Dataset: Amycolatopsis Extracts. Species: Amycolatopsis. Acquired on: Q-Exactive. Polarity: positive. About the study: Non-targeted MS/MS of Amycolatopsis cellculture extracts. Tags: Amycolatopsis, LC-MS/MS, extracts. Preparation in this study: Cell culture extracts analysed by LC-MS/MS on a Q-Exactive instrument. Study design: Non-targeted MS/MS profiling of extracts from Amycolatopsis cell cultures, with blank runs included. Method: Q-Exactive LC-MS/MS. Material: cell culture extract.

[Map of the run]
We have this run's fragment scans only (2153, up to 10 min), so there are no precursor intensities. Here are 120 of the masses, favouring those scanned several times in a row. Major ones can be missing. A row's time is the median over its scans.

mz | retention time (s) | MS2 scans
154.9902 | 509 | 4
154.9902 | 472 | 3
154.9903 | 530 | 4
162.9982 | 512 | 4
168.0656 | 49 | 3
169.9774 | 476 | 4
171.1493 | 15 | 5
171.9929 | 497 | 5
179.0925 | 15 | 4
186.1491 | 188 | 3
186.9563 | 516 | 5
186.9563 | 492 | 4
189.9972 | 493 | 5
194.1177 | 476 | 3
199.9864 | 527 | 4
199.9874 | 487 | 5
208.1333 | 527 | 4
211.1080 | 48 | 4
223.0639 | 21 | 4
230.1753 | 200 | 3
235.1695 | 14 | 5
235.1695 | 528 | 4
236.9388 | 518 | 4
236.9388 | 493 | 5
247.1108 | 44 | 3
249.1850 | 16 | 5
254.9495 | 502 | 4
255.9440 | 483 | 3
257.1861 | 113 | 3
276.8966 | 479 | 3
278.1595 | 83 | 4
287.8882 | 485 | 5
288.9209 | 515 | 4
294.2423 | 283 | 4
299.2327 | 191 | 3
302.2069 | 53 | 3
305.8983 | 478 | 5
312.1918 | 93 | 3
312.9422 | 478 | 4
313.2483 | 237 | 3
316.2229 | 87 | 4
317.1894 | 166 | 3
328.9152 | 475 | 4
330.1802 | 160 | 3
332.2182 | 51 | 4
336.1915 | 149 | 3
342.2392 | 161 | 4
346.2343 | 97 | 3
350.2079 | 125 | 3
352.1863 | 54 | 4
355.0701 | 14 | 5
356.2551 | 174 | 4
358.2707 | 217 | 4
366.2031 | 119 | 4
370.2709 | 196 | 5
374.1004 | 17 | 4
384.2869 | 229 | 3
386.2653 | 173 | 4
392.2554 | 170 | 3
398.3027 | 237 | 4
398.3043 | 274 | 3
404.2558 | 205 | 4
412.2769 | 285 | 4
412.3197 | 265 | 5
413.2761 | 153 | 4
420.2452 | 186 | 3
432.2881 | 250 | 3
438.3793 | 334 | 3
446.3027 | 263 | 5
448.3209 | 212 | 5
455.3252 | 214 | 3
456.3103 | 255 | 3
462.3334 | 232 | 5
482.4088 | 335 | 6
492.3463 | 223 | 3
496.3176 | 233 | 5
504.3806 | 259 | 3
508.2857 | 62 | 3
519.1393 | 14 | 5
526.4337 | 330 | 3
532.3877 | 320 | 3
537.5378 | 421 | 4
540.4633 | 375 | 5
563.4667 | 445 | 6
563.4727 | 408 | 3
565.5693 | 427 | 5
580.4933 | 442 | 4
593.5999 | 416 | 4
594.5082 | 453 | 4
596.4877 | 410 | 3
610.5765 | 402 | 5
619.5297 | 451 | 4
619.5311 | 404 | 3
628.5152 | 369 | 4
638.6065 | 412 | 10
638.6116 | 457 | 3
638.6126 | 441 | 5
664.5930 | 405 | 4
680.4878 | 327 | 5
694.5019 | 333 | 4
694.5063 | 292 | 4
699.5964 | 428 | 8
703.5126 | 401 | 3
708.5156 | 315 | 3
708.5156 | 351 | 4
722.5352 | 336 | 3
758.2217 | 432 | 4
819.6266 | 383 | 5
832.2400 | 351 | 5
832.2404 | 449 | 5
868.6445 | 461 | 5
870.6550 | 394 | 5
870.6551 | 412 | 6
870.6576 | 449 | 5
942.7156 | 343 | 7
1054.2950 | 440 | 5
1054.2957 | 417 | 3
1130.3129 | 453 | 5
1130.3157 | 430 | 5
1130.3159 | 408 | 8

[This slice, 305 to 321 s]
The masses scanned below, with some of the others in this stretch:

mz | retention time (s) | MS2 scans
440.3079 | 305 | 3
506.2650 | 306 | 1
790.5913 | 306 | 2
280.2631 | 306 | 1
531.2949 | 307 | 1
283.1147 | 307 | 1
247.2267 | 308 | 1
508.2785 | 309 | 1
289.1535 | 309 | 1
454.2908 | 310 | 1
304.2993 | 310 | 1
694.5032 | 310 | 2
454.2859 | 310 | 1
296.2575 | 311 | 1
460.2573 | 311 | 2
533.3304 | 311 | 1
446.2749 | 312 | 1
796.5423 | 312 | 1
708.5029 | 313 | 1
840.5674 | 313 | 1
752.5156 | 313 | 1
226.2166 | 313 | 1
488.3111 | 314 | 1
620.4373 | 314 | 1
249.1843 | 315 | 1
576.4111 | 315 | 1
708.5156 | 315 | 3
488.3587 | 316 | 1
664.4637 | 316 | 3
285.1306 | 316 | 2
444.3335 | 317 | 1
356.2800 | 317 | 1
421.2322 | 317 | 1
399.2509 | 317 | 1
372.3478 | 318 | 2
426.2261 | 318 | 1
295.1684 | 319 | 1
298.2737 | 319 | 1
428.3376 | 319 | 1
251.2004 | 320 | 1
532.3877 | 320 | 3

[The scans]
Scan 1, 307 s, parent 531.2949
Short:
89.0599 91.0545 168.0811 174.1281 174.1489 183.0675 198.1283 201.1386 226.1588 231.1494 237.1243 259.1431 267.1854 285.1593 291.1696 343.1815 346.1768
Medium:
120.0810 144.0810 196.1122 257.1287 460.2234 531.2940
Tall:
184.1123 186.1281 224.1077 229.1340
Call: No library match. No formula scored well. Low-mass fragments fit 174.1281 C12H16N+, 144.0810 C10H10N+, 120.0810 C8H10N+.

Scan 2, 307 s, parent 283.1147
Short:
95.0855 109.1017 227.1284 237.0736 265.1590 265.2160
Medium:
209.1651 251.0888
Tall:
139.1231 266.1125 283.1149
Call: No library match. No formula scored well. Neutral losses: CH4O to 251.0888.

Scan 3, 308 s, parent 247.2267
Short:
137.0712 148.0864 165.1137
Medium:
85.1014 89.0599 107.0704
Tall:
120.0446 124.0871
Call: The ion is C14H31O3+. This scan alone may not settle the call.

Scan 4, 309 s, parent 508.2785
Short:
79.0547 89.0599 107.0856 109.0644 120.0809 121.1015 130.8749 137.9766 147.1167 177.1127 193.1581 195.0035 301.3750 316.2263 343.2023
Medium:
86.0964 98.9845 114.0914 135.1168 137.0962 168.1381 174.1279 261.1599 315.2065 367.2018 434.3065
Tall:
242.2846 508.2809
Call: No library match. No formula scored well. Low-mass fragments fit 174.1279 C12H16N+, 147.1167 C11H15+, 137.0962 C9H13O+, 135.1168 C10H15+, 121.1015 C9H13+, 114.0914 C6H12NO+, 107.0856 C8H11+, 89.0599 C4H9O2+, 86.0964 C5H12N+.

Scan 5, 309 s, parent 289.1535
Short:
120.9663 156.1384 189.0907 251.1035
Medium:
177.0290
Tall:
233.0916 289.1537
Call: C12H27NaO4P+; most likely C12H27O4P as [M+Na]+. No structure assigned. Estimated probability 0.99.
Structure candidates for C12H27O4P [M+Na]+, most likely first: Triisobutyl phosphate, CC(C)COP(=O)(OCC(C)C)OCC(C)C 0.27; Tributyl phosphate, CCCCOP(=O)(OCCCC)OCCCC 0.06; other 0.67
Peak assignments: m/z 289.1537 C12H27NaO4P+ precursor; m/z 233.0916 C8H19NaO4P+ (C4H8 lost); m/z 177.0290 C4H11NaO4P+ (C8H16 lost)

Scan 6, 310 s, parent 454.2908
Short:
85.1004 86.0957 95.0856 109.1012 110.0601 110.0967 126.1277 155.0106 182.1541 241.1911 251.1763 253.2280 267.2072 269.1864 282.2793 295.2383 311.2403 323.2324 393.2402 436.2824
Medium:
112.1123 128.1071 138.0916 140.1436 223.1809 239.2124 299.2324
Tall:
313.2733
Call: [M+H]+ of LPE 16:0, C21H44NO7P (rule-based lipid annotation).
Peak assignments: m/z 393.2402 C19H38O6P+ (C2H7NO lost); m/z 313.2733 C19H37O3+ (C2H8NO4P lost); m/z 295.2383 C15H36O3P+ (C6H9NO4 lost); m/z 282.2793 C18H36NO+ (C3H9O6P lost); m/z 267.2072 C13H32O3P+ (C8H13NO4 lost); m/z 251.1763 C12H28O3P+; m/z 182.1541 C11H20NO+; m/z 155.0106 C3H8O5P+; m/z 140.1436 C9H18N+; m/z 138.0916 C8H12NO+; m/z 128.1071 C7H14NO+; m/z 126.1277 C8H16N+; m/z 112.1123 C7H14N+; m/z 110.0967 C7H12N+; m/z 95.0856 C7H11+

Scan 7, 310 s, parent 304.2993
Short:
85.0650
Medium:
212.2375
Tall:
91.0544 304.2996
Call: The ion is C21H38N+. Estimated probability 1.00.
Peak assignments: m/z 304.2996 C21H38N+ precursor; m/z 212.2375 C14H30N+ (C7H8 lost); m/z 91.0544 C7H7+

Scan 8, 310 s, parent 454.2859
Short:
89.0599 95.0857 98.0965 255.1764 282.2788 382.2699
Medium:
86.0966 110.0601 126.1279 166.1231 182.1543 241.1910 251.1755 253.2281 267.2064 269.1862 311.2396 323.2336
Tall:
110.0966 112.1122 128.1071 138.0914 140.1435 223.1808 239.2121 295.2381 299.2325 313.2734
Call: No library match. No formula scored well. Low-mass fragments fit 166.1231 C10H16NO+, 140.1435 C9H18N+, 138.0914 C8H12NO+, 126.1279 C8H16N+, 112.1122 C7H14N+, 110.0966 C7H12N+, 110.0601 C6H8NO+, 98.0965 C6H12N+, 95.0857 C7H11+, 89.0599 C4H9O2+, 86.0966 C5H12N+. Commonly read as 86.0966 (leucine or isoleucine immonium), though other structures fit.

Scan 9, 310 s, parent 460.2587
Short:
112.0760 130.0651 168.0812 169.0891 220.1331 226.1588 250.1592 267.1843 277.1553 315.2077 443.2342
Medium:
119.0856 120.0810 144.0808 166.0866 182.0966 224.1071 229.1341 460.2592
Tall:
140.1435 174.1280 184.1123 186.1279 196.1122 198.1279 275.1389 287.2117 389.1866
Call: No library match. Formula candidates: C28H34N3O3+ 0.39. Low-mass fragments fit 174.1280 C12H16N+, 144.0808 C10H10N+, 140.1435 C9H18N+, 130.0651 C9H8N+, 120.0810 C8H10N+, 119.0856 C9H11+, 112.0760 C6H10NO+.

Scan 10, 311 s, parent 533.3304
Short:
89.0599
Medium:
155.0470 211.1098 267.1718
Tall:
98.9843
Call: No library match. Formula candidates: C25H50NaO10+ 0.33.

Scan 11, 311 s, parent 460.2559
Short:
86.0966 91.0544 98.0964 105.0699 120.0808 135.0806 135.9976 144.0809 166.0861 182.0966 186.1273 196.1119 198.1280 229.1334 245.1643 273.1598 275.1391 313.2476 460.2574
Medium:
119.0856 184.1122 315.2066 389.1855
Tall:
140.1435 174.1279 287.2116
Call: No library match. No formula scored well. Low-mass fragments fit 174.1279 C12H16N+, 140.1435 C9H18N+, 119.0856 C9H11+, 98.0964 C6H12N+.

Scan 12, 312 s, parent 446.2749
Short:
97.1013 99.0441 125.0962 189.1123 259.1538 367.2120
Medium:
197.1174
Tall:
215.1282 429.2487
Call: Tentatively CC1(C)COC(=O)CCCCC(=O)OCC(C)(C)COC(=O)CCCCC(=O)OC1 (C22H36O8, [M+NH4]+). Estimated probability 0.66.
Structure candidates for C22H36O8 [M+NH4]+, most likely first: CC1(C)COC(=O)CCCCC(=O)OCC(C)(C)COC(=O)CCCCC(=O)OC1 0.66; other 0.34
Peak assignments: m/z 429.2487 C22H37O8+ (NH3 lost); m/z 259.1538 C13H23O5+ (C9H17NO3 lost); m/z 215.1282 C11H19O4+; m/z 197.1174 C11H17O3+; m/z 125.0962 C8H13O+; m/z 99.0441 C5H7O2+; m/z 97.1013 C7H13+

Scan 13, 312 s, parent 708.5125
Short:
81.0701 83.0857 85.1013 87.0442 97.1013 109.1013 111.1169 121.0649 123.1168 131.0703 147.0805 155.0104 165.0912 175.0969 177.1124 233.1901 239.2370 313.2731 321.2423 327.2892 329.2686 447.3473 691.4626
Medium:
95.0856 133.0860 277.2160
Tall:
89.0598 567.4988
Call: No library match. No formula scored well. Low-mass fragments fit 121.0649 C8H9O+, 109.1013 C8H13+, 97.1013 C7H13+, 95.0856 C7H11+, 89.0598 C4H9O2+, 87.0442 C4H7O2+, 85.1013 C6H13+, 83.0857 C6H11+, 81.0701 C6H9+. Commonly read as 89.0598 (polyethylene glycol unit), though other structures fit.

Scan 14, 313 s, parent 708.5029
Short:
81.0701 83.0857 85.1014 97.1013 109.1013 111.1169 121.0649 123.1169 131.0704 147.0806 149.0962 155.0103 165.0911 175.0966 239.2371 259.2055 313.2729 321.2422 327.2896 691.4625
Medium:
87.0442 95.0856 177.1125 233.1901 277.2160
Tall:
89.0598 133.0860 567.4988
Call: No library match. Formula candidates: C40H70NO9+ 0.45. Low-mass fragments fit 121.0649 C8H9O+, 109.1013 C8H13+, 97.1013 C7H13+, 95.0856 C7H11+, 89.0598 C4H9O2+, 87.0442 C4H7O2+, 85.1014 C6H13+, 83.0857 C6H11+, 81.0701 C6H9+. Commonly read as 89.0598 (polyethylene glycol unit), though other structures fit.

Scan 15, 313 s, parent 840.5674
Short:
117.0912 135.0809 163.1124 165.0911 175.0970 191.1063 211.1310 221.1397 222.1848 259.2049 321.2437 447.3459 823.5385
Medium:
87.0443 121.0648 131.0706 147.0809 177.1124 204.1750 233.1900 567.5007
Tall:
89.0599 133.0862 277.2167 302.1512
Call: Ion formula probably C42H82NO15+. Estimated probability 0.74.
Peak assignments: m/z 823.5385 C42H79O15+ (NH3 lost); m/z 567.5007 C35H67O5+; m/z 447.3459 C28H47O4+; m/z 321.2437 C20H33O3+; m/z 302.1512 C18H22O4+•; m/z 277.2167 C18H29O2+; m/z 233.1900 C16H25O+; m/z 204.1750 C14H22N+; m/z 177.1124 C8H17O4+; m/z 175.0970 C8H15O4+; m/z 165.0911 C10H13O2+; m/z 147.0809 C10H11O+; m/z 133.0862 C6H13O3+; m/z 131.0706 C6H11O3+; m/z 121.0648 C8H9O+; m/z 89.0599 C4H9O2+; m/z 87.0443 C4H7O2+

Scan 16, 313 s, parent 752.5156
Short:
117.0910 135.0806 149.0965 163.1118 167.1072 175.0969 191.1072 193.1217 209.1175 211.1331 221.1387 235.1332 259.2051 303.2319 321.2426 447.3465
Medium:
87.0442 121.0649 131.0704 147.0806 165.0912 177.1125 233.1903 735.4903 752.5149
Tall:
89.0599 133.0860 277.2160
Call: Tentatively CC(C)(C)CC(C)(C)c1ccc(OCCOCCOCCOCCOCCOCCOCCOCCOCCOCCOCCOCCO)cc1 (C38H70O13, [M+NH4]+). Estimated probability 0.59.
Structure candidates for C38H70O13 [M+NH4]+, most likely first: CC(C)(C)CC(C)(C)c1ccc(OCCOCCOCCOCCOCCOCCOCCOCCOCCOCCOCCOCCO)cc1 0.59; CCCCCCCCc1ccc(OCCOCCOCCOCCOCCOCCOCCOCCOCCOCCOCCOCCO)cc1 0.08; other 0.33
Peak assignments: m/z 752.5149 C38H74NO13+ precursor; m/z 735.4903 C38H71O13+ (NH3 lost); m/z 321.2426 C20H33O3+; m/z 277.2160 C18H29O2+; m/z 233.1903 C16H25O+; m/z 191.1072 C12H15O2+; m/z 177.1125 C8H17O4+; m/z 175.0969 C8H15O4+; m/z 165.0912 C10H13O2+; m/z 149.0965 C10H13O+; m/z 147.0806 C10H11O+; m/z 133.0860 C6H13O3+; m/z 131.0704 C6H11O3+; m/z 121.0649 C8H9O+; m/z 89.0599 C4H9O2+; m/z 87.0442 C4H7O2+

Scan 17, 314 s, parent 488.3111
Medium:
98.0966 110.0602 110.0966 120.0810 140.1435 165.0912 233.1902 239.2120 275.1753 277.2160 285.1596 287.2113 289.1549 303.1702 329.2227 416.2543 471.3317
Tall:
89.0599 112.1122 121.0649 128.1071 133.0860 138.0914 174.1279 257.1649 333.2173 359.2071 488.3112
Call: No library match. Formula candidates: C23H48NNaO6P+ 0.21. Low-mass fragments fit 174.1279 C12H16N+, 140.1435 C9H18N+, 138.0914 C8H12NO+, 133.0860 C6H13O3+, 128.1071 C7H14NO+, 121.0649 C8H9O+, 120.0810 C8H10N+, 112.1122 C7H14N+, 110.0966 C7H12N+, 110.0602 C6H8NO+, 98.0966 C6H12N+, 89.0599 C4H9O2+. Commonly read as 133.0860 (polyethylene glycol unit), 89.0599 (polyethylene glycol unit), though other structures fit.

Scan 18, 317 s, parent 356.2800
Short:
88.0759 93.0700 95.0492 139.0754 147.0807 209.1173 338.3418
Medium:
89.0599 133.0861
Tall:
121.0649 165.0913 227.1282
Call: The ion is C20H38NO4+. Estimated probability 1.00.
Peak assignments: m/z 227.1282 C12H19O4+ (C8H19N lost); m/z 165.0913 C10H13O2+; m/z 139.0754 C8H11O2+; m/z 121.0649 C8H9O+; m/z 93.0700 C7H9+

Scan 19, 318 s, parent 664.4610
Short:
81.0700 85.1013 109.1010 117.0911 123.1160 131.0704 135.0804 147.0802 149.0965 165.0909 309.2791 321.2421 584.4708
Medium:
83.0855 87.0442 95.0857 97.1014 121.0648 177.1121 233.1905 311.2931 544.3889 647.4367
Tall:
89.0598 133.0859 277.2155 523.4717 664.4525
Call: C34H66NO11+; most likely C34H62O11 as [M+NH4]+. No structure assigned. This scan alone may not settle the call. Estimated probability 0.90.
Structure candidates for C34H62O11 [M+NH4]+, most likely first: Oxtoxynol-10, CC(C)(C)CC(C)(C)c1ccc(OCCOCCOCCOCCOCCOCCOCCOCCOCCOCCO)cc1 0.39; CCCCCCCCc1ccc(OCCOCCOCCOCCOCCOCCOCCOCCOCCOCCO)cc1 0.08; other 0.53
Peak assignments: m/z 647.4367 C34H63O11+ (NH3 lost); m/z 523.4717 C33H63O4+ (CH3NO7 lost); m/z 321.2421 C20H33O3+; m/z 311.2931 C20H39O2+; m/z 309.2791 C20H37O2+; m/z 277.2155 C18H29O2+; m/z 233.1905 C16H25O+; m/z 177.1121 C8H17O4+; m/z 165.0909 C10H13O2+; m/z 149.0965 C10H13O+; m/z 147.0802 C10H11O+; m/z 135.0804 C9H11O+; m/z 133.0859 C6H13O3+; m/z 131.0704 C6H11O3+; m/z 123.1160 C9H15+; m/z 121.0648 C8H9O+; m/z 109.1010 C8H13+; m/z 97.1014 C7H13+; m/z 95.0857 C7H11+; m/z 89.0598 C4H9O2+; m/z 87.0442 C4H7O2+; m/z 85.1013 C6H13+; m/z 83.0855 C6H11+; m/z 81.0700 C6H9+

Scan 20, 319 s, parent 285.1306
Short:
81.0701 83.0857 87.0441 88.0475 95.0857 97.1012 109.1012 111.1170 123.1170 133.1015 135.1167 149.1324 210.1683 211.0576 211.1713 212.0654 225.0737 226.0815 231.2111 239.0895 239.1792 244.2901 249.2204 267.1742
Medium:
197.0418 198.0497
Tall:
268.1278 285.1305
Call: Ion formula probably C18H21OS+. Estimated probability 0.86.
Peak assignments: m/z 285.1305 C18H21OS+ precursor; m/z 268.1278 C18H20S+•; m/z 225.0737 C15H13S+ (C3H8O lost); m/z 212.0654 C14H12S+•; m/z 211.0576 C14H11S+ (C4H10O lost); m/z 198.0497 C13H10S+•; m/z 197.0418 C13H9S+ (C5H12O lost); m/z 123.1170 C9H15+ (C9H6OS lost); m/z 109.1012 C8H13+ (C10H8OS lost); m/z 97.1012 C7H13+ (C11H8OS lost); m/z 95.0857 C7H11+ (C11H10OS lost); m/z 83.0857 C6H11+; m/z 81.0701 C6H9+

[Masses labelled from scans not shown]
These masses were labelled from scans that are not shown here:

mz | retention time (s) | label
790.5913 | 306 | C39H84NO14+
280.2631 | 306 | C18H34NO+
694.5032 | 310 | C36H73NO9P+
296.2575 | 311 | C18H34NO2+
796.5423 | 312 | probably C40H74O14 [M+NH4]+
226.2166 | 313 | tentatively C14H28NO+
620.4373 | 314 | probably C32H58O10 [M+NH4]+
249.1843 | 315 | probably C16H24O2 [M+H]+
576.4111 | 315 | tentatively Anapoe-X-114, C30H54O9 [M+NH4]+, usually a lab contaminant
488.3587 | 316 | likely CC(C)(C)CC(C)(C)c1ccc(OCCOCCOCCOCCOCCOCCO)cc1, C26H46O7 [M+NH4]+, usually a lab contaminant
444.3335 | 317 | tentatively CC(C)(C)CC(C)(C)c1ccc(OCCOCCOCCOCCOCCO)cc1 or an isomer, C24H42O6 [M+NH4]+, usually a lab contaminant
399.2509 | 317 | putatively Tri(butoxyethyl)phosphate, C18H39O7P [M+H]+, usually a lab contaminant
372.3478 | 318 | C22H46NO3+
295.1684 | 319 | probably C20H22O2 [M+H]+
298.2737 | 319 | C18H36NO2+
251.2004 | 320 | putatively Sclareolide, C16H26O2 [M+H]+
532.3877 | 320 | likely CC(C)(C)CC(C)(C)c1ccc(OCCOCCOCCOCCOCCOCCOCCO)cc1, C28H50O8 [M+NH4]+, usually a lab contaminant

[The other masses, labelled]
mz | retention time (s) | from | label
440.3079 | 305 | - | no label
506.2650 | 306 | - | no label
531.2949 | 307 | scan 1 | no label
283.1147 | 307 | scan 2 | no label
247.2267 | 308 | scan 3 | probably C14H31O3+
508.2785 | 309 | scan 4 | no label
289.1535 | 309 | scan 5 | probably C12H27O4P [M+Na]+
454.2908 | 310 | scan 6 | LPE 16:0, C21H44NO7P [M+H]+
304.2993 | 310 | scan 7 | C21H38N+
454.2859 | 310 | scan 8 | no label
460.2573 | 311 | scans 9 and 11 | no label
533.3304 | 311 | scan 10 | no label
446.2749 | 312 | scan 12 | tentatively CC1(C)COC(=O)CCCCC(=O)OCC(C)(C)COC(=O)CCCCC(=O)OC1, C22H36O8 [M+NH4]+, usually a lab contaminant
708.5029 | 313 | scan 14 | no label
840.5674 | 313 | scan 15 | tentatively C42H82NO15+
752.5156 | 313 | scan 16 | tentatively CC(C)(C)CC(C)(C)c1ccc(OCCOCCOCCOCCOCCOCCOCCOCCOCCOCCOCCOCCO)cc1, C38H70O13 [M+NH4]+, usually a lab contaminant
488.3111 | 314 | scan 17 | no label
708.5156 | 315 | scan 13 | no label
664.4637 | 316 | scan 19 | probably C34H62O11 [M+NH4]+
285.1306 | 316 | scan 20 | tentatively C18H21OS+
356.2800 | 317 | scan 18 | C20H38NO4+
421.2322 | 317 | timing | probably [M+Na]+ of the molecule that gives 399.2509 (putatively Tri(butoxyethyl)phosphate), usually a lab contaminant
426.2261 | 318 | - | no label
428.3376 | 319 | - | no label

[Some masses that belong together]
- At 317 s, 2 masses probably come from one molecule, putatively Tri(butoxyethyl)phosphate (C18H39O7P), usually a lab contaminant: 399.2509 [M+H]+ and 421.2322 [M+Na]+.